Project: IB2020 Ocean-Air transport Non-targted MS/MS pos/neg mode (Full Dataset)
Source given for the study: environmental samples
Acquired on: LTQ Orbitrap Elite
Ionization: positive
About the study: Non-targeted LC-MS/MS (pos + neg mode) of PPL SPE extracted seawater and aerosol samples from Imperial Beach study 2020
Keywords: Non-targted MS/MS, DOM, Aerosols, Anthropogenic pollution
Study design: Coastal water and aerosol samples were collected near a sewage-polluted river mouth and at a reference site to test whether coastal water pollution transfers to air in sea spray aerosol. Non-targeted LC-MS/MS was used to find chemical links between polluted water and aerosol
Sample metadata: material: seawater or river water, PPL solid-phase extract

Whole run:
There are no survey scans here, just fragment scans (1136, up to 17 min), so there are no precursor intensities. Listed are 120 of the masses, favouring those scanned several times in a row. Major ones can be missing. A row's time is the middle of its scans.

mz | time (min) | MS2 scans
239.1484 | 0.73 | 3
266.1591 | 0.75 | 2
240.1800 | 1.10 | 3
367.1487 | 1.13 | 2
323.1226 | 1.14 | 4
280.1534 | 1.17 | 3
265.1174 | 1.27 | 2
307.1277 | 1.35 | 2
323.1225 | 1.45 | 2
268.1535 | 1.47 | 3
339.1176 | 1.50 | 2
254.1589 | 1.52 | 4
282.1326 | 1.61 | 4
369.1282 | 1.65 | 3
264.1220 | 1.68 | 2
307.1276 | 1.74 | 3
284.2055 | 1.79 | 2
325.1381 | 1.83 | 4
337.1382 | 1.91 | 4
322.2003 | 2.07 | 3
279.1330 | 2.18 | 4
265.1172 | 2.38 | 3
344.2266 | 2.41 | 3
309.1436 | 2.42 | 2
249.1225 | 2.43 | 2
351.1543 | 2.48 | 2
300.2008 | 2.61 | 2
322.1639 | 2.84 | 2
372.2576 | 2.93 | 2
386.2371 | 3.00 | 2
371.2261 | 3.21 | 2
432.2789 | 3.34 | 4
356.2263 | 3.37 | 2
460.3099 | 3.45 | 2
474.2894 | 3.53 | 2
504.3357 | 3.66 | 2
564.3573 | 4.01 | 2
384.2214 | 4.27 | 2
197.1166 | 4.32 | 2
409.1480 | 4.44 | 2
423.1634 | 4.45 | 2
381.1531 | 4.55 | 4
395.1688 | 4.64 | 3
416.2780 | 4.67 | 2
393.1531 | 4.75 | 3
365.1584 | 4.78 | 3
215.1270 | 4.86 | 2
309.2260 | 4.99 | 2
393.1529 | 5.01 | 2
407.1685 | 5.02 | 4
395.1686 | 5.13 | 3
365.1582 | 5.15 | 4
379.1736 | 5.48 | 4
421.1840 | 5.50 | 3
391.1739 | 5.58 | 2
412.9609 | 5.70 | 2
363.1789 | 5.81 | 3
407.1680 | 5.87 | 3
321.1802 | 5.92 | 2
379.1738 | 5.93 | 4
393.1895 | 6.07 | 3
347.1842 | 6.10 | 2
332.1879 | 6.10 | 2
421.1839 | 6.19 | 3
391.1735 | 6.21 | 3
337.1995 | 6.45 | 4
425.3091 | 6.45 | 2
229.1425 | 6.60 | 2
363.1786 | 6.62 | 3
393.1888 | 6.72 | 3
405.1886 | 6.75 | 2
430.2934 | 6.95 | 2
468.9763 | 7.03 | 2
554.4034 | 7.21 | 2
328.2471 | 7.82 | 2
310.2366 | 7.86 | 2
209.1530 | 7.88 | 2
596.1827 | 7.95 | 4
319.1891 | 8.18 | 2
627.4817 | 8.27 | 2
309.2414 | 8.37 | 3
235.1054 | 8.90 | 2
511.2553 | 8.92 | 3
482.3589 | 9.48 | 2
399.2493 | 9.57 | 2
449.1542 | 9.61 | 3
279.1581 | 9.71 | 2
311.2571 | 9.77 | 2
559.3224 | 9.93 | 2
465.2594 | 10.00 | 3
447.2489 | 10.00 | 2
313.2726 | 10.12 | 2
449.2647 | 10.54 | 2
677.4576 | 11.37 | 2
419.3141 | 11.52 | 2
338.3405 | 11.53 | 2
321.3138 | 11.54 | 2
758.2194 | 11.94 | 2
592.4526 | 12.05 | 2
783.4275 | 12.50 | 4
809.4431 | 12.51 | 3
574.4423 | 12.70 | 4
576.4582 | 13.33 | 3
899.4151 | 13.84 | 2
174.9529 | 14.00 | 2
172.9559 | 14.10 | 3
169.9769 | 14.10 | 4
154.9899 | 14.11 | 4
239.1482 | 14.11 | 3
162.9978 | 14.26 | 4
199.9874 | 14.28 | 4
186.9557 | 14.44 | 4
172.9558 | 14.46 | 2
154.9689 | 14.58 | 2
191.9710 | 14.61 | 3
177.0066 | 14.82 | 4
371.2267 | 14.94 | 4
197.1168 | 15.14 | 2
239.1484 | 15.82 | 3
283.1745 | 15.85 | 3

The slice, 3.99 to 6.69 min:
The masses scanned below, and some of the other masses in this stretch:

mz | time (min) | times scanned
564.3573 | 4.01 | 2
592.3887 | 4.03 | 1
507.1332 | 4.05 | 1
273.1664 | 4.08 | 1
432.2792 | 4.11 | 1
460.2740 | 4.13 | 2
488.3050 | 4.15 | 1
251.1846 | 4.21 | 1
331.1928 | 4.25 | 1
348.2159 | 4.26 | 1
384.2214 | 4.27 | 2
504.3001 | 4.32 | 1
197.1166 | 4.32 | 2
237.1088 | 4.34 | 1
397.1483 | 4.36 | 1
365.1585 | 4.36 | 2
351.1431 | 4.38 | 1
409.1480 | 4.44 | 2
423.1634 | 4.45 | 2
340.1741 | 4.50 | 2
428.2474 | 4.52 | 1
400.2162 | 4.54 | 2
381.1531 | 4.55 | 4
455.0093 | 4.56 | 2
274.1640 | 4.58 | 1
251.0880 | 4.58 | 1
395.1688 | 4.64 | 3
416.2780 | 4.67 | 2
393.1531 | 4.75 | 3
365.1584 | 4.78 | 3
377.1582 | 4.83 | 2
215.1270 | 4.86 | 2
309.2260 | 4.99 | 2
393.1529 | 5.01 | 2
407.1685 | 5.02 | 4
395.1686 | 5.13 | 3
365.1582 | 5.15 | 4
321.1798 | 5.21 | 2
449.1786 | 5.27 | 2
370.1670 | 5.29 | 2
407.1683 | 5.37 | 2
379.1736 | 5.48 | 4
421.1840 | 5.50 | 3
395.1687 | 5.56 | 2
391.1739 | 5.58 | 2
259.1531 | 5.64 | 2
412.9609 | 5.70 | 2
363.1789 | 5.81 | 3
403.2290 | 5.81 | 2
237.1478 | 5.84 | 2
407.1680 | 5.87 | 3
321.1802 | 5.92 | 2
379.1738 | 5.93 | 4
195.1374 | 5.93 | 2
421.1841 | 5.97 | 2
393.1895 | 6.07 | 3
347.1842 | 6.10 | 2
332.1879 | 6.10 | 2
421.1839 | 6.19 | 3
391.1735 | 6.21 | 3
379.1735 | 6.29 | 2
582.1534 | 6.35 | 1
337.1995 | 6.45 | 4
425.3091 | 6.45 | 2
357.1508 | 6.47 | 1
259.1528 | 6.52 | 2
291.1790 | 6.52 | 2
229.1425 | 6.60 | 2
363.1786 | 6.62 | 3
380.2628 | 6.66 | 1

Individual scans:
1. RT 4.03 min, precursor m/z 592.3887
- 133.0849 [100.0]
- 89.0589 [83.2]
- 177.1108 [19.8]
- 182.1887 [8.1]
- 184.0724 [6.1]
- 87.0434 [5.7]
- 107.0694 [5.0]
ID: Assigned product ions: 177.1108 C8H17O4+, 133.0849 C6H13O3+, 89.0589 C4H9O2+. Ion C26H58NO13+, likely [M+NH4]+ of C26H54O13; structure open. Likely class: Organooxygen compounds.
Candidates for C26H54O13 [M+NH4]+, with the chance of each: CCOCCOCCOCCOCCOCCOCCOCCOCCOCCOCCOCCOCCO, p=16%; OCCOCCOCCOCCOCCOCCCCOCCOCCOCCOCCOCCOCCO, p=9%; something else, p=75%

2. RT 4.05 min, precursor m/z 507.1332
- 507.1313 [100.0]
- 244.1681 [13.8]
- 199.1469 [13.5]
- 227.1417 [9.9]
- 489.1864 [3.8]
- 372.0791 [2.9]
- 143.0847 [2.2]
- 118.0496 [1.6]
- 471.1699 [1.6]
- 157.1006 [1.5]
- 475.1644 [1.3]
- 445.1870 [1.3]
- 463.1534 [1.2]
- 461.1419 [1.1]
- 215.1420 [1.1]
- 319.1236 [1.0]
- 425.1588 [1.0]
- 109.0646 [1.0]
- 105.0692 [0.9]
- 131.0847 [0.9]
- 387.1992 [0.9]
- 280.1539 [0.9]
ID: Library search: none. Ranked ion formulas (unconfirmed): C17H29N2NaO12P+, score 0.12. By mass alone: 143.0847 C11H11+, 131.0847 C10H11+, 105.0692 C8H9+.

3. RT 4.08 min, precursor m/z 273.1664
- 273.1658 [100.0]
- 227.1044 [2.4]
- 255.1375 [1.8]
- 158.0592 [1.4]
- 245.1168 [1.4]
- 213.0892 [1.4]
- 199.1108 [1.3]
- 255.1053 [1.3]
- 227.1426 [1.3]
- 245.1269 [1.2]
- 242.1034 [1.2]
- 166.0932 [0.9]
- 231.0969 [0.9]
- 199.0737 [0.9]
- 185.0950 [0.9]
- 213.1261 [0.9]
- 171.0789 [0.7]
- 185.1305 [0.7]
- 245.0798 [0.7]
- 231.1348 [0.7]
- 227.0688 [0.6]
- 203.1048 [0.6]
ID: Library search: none. No confident formula.

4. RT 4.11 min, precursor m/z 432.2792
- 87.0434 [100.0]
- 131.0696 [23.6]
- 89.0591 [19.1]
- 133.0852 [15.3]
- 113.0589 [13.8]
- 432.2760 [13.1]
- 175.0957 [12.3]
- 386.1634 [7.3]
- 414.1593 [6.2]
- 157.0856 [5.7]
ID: Assigned product ions: 131.0696 C6H11O3+, 87.0434 C4H7O2+. [M+NH4]+ of C18H38O10; best candidate, uncertain: Nonaethylene glycol, OCCOCCOCCOCCOCCOCCOCCOCCOCCO. Likely class: Organooxygen compounds.
Candidates for C18H38O10 [M+NH4]+, with the chance of each: Nonaethylene glycol, OCCOCCOCCOCCOCCOCCOCCOCCOCCO, p=62%; something else, p=38%

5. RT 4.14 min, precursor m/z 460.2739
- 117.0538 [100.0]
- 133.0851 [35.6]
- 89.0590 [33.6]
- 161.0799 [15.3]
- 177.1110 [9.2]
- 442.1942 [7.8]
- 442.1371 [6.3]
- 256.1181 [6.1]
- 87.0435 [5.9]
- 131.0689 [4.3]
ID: Assigned product ions: 133.0851 C6H13O3+, 117.0538 C5H9O3+, 89.0590 C4H9O2+. [M+NH4]+ of C19H38O11, probably COC(=O)COCCOCCOCCOCCOCCOCCOCCOCCO. Likely class: Carboxylic acids and derivatives.
Candidates for C19H38O11 [M+NH4]+, with the chance of each: COC(=O)COCCOCCOCCOCCOCCOCCOCCOCCO, p=72%; O=C(O)CCOCCOCCOCCOCCOCCOCCOCCOCCO, p=5%; something else, p=23%

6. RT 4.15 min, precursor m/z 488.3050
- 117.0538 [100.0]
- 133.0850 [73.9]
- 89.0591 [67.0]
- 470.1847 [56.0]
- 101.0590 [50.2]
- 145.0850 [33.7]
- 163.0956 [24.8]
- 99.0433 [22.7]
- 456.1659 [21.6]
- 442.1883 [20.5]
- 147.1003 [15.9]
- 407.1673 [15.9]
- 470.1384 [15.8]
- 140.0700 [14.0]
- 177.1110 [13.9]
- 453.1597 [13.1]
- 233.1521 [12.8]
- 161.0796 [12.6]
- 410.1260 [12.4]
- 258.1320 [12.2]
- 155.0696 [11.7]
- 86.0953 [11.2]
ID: Peaks explained: 163.0956 C7H15O4+, 145.0850 C7H13O3+, 133.0850 C6H13O3+, 117.0538 C5H9O3+, 101.0590 C5H9O2+, 89.0591 C4H9O2+. Ion formula probably C21H46NO11+.
Candidates for C21H42O11 [M+NH4]+, with the chance of each: OCC1COCCOCCOCCOCCOCCOCCOCCOCCOCCO1, p=14%; COCC(OC)C(OC)C(OC1OC(COC)C(OC)C(OC)C1OC)C(COC)OC, p=4%; something else, p=82%

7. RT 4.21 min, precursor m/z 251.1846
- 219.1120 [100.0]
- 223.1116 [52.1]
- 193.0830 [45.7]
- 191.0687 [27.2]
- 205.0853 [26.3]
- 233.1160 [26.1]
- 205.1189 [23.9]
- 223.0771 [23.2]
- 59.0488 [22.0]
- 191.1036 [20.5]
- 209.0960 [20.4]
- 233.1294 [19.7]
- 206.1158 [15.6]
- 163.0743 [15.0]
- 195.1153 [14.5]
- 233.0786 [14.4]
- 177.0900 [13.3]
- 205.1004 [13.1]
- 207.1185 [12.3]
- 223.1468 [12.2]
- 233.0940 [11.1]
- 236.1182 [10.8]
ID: The ion is C12H27O5+. A better scan would help confirm this.

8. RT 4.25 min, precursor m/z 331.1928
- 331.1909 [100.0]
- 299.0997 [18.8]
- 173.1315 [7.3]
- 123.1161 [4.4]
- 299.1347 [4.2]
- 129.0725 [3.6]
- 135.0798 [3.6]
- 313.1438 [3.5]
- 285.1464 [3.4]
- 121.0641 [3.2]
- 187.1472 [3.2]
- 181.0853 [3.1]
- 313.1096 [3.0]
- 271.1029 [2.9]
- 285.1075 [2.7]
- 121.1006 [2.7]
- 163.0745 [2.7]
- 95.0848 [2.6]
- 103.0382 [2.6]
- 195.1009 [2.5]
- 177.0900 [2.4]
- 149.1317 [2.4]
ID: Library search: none. No confident formula. By mass alone: 173.1315 C13H17+, 123.1161 C9H15+, 121.1006 C9H13+, 121.0641 C8H9O+, 95.0848 C7H11+.

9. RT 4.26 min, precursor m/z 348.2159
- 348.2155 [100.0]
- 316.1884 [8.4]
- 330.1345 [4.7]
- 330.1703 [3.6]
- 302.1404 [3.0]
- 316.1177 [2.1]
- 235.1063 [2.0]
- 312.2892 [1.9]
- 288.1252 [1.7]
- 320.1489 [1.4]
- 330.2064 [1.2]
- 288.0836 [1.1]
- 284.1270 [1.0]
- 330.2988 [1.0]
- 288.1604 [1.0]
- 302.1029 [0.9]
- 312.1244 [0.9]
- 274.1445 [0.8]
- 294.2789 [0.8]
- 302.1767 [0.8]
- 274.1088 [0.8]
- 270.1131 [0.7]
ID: Ion formula probably C20H30NO4+.

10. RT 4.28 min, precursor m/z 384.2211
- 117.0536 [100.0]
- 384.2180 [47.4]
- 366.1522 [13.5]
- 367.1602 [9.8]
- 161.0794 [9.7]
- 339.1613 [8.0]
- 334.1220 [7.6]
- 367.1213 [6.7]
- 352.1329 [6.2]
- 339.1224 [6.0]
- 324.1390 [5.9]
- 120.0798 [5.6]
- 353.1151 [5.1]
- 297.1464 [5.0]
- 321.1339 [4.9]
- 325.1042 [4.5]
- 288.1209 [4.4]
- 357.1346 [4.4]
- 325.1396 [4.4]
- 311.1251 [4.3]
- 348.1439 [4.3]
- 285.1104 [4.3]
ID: Peaks explained: 161.0794 C7H13O4+, 117.0536 C5H9O3+. Ion C16H34NO9+, likely [M+NH4]+ of C16H30O9; structure open.
Candidates for C16H30O9 [M+NH4]+, with the chance of each: CCOC(=O)CCOCCOCCOCCOCCOCC(=O)OC, p=48%; something else, p=52%

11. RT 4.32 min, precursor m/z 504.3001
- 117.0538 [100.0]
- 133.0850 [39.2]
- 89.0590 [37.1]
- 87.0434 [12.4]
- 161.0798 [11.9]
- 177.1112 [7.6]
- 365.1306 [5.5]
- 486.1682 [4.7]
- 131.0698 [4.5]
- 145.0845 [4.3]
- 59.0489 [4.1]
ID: Fragments: 133.0850 C6H13O3+, 117.0538 C5H9O3+, 89.0590 C4H9O2+. [M+NH4]+ of C21H42O12, probably COC(=O)COCCOCCOCCOCCOCCOCCOCCOCCOCCO. Likely class: Carboxylic acids and derivatives.
Candidates for C21H42O12 [M+NH4]+, with the chance of each: COC(=O)COCCOCCOCCOCCOCCOCCOCCOCCOCCO, p=77%; something else, p=23%

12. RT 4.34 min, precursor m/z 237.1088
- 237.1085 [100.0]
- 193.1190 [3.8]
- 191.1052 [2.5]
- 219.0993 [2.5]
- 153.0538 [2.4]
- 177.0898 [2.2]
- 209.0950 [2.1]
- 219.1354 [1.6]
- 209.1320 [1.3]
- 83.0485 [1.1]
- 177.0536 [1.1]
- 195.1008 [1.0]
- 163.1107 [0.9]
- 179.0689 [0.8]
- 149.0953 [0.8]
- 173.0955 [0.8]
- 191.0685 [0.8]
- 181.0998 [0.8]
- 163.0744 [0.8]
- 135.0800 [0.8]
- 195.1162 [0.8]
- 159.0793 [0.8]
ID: Assigned product ions: 193.1190 C10H18NaO2+, 177.0898 C11H13O2+, 153.0538 C8H9O3+. Ion formula probably C11H18NaO4+.

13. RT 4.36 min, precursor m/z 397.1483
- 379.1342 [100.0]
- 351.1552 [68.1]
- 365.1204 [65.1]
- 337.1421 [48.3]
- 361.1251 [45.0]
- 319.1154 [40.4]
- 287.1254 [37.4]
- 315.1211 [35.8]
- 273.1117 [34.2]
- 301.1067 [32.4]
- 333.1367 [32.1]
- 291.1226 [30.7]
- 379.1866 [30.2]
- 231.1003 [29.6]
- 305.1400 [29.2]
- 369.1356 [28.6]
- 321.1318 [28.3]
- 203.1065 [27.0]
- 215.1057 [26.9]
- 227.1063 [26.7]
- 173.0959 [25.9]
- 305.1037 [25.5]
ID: Fragment formulas: 365.1204 C18H21O8+, 361.1251 C19H21O7+. Ion formula probably C19H25O9+.

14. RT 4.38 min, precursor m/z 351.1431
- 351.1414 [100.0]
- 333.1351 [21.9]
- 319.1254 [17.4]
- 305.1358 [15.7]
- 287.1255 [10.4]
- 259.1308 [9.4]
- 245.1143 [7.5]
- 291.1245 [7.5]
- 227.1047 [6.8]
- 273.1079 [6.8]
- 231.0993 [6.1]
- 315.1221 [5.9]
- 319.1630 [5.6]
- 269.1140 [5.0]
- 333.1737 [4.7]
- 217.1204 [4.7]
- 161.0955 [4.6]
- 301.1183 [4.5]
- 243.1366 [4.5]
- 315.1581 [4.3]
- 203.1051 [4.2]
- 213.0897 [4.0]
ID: Fragments: 305.1358 C17H21O5+, 287.1255 C17H19O4+, 259.1308 C16H19O3+, 231.0993 C14H15O3+, 227.1047 C15H15O2+, 217.1204 C14H17O2+. Ion C18H23O7+, likely [M+H]+ of C18H22O7; structure open.

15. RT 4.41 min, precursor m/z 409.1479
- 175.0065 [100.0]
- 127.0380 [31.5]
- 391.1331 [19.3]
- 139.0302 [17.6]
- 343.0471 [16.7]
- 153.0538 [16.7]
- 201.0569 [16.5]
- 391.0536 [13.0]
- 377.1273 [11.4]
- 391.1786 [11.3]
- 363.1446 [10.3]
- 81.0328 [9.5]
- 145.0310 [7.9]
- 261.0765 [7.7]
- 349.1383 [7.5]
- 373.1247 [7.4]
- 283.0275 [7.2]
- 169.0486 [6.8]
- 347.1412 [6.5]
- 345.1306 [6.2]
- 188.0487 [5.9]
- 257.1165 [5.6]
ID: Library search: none. No confident formula. By mass alone: 169.0486 C8H9O4+, 153.0538 C8H9O3+, 127.0380 C6H7O3+, 81.0328 C5H5O+.

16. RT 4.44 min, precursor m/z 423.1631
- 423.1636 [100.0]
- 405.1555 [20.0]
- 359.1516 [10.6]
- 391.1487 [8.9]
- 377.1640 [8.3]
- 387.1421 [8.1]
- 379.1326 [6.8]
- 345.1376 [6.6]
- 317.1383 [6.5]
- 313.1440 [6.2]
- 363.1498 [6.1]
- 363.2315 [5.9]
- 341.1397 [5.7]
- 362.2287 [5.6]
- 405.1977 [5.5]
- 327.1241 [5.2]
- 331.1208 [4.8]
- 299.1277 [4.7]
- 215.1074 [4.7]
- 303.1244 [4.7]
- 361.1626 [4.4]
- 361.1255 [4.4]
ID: The ion is C21H27O9+. A better scan would help confirm this.

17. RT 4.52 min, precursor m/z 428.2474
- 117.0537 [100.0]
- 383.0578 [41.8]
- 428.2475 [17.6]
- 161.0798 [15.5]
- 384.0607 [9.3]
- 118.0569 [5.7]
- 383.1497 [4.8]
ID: Ion C18H38NO10+, likely [M+NH4]+ of C18H34O10; structure open. A better scan would help confirm this.
Candidates for C18H34O10 [M+NH4]+, with the chance of each: CCOC(=O)CCOCCOCCOCCOCCOCCOCC(=O)OC, p=31%; something else, p=69%

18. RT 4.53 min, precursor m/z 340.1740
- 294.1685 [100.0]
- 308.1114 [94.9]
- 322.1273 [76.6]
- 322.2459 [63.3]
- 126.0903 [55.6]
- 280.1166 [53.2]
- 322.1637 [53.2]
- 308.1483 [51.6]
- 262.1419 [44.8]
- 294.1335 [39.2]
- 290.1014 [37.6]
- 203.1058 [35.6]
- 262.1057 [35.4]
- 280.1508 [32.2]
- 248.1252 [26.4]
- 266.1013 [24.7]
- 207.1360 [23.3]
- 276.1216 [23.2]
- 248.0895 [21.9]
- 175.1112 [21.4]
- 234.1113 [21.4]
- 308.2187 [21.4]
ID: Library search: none. No confident formula. Mass differences fit CH2O2 to 294.1685. By mass alone: 126.0903 C7H12NO+.

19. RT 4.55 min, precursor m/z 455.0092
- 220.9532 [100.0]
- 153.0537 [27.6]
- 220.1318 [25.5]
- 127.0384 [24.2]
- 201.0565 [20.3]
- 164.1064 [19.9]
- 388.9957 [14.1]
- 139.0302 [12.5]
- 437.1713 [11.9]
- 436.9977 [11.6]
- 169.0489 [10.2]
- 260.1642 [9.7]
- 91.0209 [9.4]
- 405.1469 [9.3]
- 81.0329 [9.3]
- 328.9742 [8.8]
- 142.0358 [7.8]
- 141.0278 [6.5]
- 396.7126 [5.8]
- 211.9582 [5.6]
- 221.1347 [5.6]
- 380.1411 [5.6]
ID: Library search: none. No confident formula. Mass differences fit H2O to 436.9977. By mass alone: 153.0537 C8H9O3+, 127.0384 C6H7O3+, 81.0329 C5H5O+.

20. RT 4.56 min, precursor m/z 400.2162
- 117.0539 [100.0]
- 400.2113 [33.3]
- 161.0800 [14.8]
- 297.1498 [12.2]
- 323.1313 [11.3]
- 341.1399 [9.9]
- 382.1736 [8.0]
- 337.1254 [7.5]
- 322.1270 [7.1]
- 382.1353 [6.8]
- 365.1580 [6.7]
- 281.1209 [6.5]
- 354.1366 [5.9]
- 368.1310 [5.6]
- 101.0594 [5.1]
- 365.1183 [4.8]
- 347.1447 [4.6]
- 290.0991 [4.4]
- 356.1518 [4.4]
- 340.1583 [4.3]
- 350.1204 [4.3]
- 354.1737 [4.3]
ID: Peaks explained: 323.1313 C13H23O9+, 281.1209 C11H21O8+, 161.0800 C7H13O4+, 117.0539 C5H9O3+. Ion C16H34NO10+, likely [M+NH4]+ of C16H30O10; structure open. Likely class: Carboxylic acids and derivatives.
Candidates for C16H30O10 [M+NH4]+, with the chance of each: COC(=O)COCCOCCOCCOCCOCCOCC(=O)OC, p=48%; O=C(O)CCOCCOCCOCCOCCOCCOCCC(=O)O, p=19%; something else, p=33%

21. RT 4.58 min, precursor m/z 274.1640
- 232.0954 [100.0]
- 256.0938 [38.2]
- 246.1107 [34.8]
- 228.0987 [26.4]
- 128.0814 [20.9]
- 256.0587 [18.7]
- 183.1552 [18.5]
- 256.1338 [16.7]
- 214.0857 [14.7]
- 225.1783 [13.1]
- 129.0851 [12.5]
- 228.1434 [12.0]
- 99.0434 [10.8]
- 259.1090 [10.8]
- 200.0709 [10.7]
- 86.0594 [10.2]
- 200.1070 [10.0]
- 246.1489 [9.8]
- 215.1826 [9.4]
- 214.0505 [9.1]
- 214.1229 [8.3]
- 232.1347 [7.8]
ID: The ion is C13H24NO5+. A better scan would help confirm this.

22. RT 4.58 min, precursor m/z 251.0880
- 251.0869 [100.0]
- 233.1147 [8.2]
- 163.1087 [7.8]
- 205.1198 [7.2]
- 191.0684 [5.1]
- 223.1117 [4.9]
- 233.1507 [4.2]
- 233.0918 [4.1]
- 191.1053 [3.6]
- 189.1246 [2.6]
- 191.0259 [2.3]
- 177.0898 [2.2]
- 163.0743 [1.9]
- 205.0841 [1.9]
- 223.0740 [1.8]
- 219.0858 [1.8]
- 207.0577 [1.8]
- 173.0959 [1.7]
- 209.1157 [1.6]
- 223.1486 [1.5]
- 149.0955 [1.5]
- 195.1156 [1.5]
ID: Ion formula probably C11H16NaO5+. Another ion of the same compound would help confirm this.

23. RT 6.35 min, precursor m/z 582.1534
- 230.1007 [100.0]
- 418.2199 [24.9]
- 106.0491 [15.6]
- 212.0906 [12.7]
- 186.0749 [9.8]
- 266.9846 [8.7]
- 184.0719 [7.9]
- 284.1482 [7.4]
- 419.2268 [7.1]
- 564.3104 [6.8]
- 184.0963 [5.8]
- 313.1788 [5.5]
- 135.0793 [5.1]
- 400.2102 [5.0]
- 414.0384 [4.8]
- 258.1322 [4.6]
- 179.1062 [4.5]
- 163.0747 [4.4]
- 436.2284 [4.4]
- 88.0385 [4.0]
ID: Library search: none. No confident formula. By mass alone: 135.0793 C9H11O+, 106.0491 C3H8NO3+.

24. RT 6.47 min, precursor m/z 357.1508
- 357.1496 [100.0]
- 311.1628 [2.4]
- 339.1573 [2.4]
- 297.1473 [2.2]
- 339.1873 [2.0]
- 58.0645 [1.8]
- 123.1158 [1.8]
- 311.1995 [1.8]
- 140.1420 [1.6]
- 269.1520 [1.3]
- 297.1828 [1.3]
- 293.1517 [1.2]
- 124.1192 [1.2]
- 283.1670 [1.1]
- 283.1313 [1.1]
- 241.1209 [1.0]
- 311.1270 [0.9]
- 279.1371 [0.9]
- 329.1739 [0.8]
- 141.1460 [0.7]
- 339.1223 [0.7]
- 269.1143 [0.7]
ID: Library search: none. No confident formula. By mass alone: 140.1420 C9H18N+, 123.1158 C9H15+, 58.0645 C3H8N+.

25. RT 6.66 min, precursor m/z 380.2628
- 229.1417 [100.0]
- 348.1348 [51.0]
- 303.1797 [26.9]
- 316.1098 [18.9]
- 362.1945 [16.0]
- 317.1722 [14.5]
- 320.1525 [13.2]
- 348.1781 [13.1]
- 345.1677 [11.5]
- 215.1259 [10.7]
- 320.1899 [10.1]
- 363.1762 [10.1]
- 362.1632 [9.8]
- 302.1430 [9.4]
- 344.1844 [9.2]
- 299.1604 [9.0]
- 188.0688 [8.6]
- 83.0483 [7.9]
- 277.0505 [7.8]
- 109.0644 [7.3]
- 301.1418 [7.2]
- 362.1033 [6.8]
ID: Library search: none. No confident formula. By mass alone: 109.0644 C7H9O+, 83.0483 C5H7O+.

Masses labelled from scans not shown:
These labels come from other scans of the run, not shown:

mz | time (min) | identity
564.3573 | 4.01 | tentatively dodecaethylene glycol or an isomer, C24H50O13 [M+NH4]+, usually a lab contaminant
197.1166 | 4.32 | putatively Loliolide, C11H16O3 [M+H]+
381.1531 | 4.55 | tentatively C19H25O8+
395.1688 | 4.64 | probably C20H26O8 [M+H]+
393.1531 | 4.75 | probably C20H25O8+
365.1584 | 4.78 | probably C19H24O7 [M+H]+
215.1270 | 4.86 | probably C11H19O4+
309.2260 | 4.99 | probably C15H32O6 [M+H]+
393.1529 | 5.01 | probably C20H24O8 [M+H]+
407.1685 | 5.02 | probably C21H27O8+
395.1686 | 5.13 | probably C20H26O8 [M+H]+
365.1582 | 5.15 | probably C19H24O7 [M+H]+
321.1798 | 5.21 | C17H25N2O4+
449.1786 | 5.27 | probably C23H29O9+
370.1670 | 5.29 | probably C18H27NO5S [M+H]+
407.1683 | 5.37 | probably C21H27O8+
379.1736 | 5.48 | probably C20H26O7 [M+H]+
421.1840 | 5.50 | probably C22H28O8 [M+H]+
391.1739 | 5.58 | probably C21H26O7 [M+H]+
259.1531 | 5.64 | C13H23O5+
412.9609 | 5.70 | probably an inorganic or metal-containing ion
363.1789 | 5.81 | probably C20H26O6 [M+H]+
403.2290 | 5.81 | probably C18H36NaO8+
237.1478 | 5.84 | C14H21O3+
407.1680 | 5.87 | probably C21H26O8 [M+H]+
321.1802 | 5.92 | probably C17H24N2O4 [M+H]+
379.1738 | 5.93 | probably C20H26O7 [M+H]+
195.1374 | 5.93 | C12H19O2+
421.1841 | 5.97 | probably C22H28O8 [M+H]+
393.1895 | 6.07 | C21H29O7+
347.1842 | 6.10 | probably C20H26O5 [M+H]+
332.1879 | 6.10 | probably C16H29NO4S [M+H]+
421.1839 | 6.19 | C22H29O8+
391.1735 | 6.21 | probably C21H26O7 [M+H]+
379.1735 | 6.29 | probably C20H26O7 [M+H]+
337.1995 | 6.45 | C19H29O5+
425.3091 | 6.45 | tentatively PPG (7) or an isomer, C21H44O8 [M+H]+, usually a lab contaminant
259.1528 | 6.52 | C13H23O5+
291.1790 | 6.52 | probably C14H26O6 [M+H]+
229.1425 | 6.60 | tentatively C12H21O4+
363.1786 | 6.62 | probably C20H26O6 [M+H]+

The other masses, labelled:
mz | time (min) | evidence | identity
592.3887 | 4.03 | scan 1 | probably C26H54O13 [M+NH4]+, in a PEG-type series, so probably a contaminant
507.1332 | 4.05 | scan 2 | not assigned
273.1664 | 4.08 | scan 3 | not assigned
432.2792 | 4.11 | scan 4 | tentatively Nonaethylene glycol, C18H38O10 [M+NH4]+, usually a lab contaminant
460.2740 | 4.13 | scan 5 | likely COC(=O)COCCOCCOCCOCCOCCOCCOCCOCCO, C19H38O11 [M+NH4]+, usually a lab contaminant
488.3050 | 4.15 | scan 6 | tentatively C21H46NO11+, in a PEG-type series, so probably a contaminant
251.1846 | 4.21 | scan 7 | probably C12H27O5+
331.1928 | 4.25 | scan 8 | not assigned
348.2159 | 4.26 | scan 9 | tentatively C20H30NO4+
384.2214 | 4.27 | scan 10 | probably C16H30O9 [M+NH4]+
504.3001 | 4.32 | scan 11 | likely COC(=O)COCCOCCOCCOCCOCCOCCOCCOCCOCCO, C21H42O12 [M+NH4]+, usually a lab contaminant
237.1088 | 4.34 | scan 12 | tentatively C11H18NaO4+
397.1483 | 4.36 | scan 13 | tentatively C19H25O9+
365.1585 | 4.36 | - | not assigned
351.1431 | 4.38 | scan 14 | probably C18H22O7 [M+H]+
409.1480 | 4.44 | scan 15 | not assigned
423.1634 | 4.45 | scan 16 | probably C21H27O9+
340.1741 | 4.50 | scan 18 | not assigned
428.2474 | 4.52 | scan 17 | probably C18H34O10 [M+NH4]+
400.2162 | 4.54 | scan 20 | probably C16H30O10 [M+NH4]+
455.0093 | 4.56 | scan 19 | not assigned
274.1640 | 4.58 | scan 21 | probably C13H24NO5+
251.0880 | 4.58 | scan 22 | tentatively C11H16NaO5+
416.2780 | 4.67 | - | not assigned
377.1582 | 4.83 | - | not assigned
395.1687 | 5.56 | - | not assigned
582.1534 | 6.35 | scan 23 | not assigned
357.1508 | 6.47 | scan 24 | not assigned
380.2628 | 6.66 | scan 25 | not assigned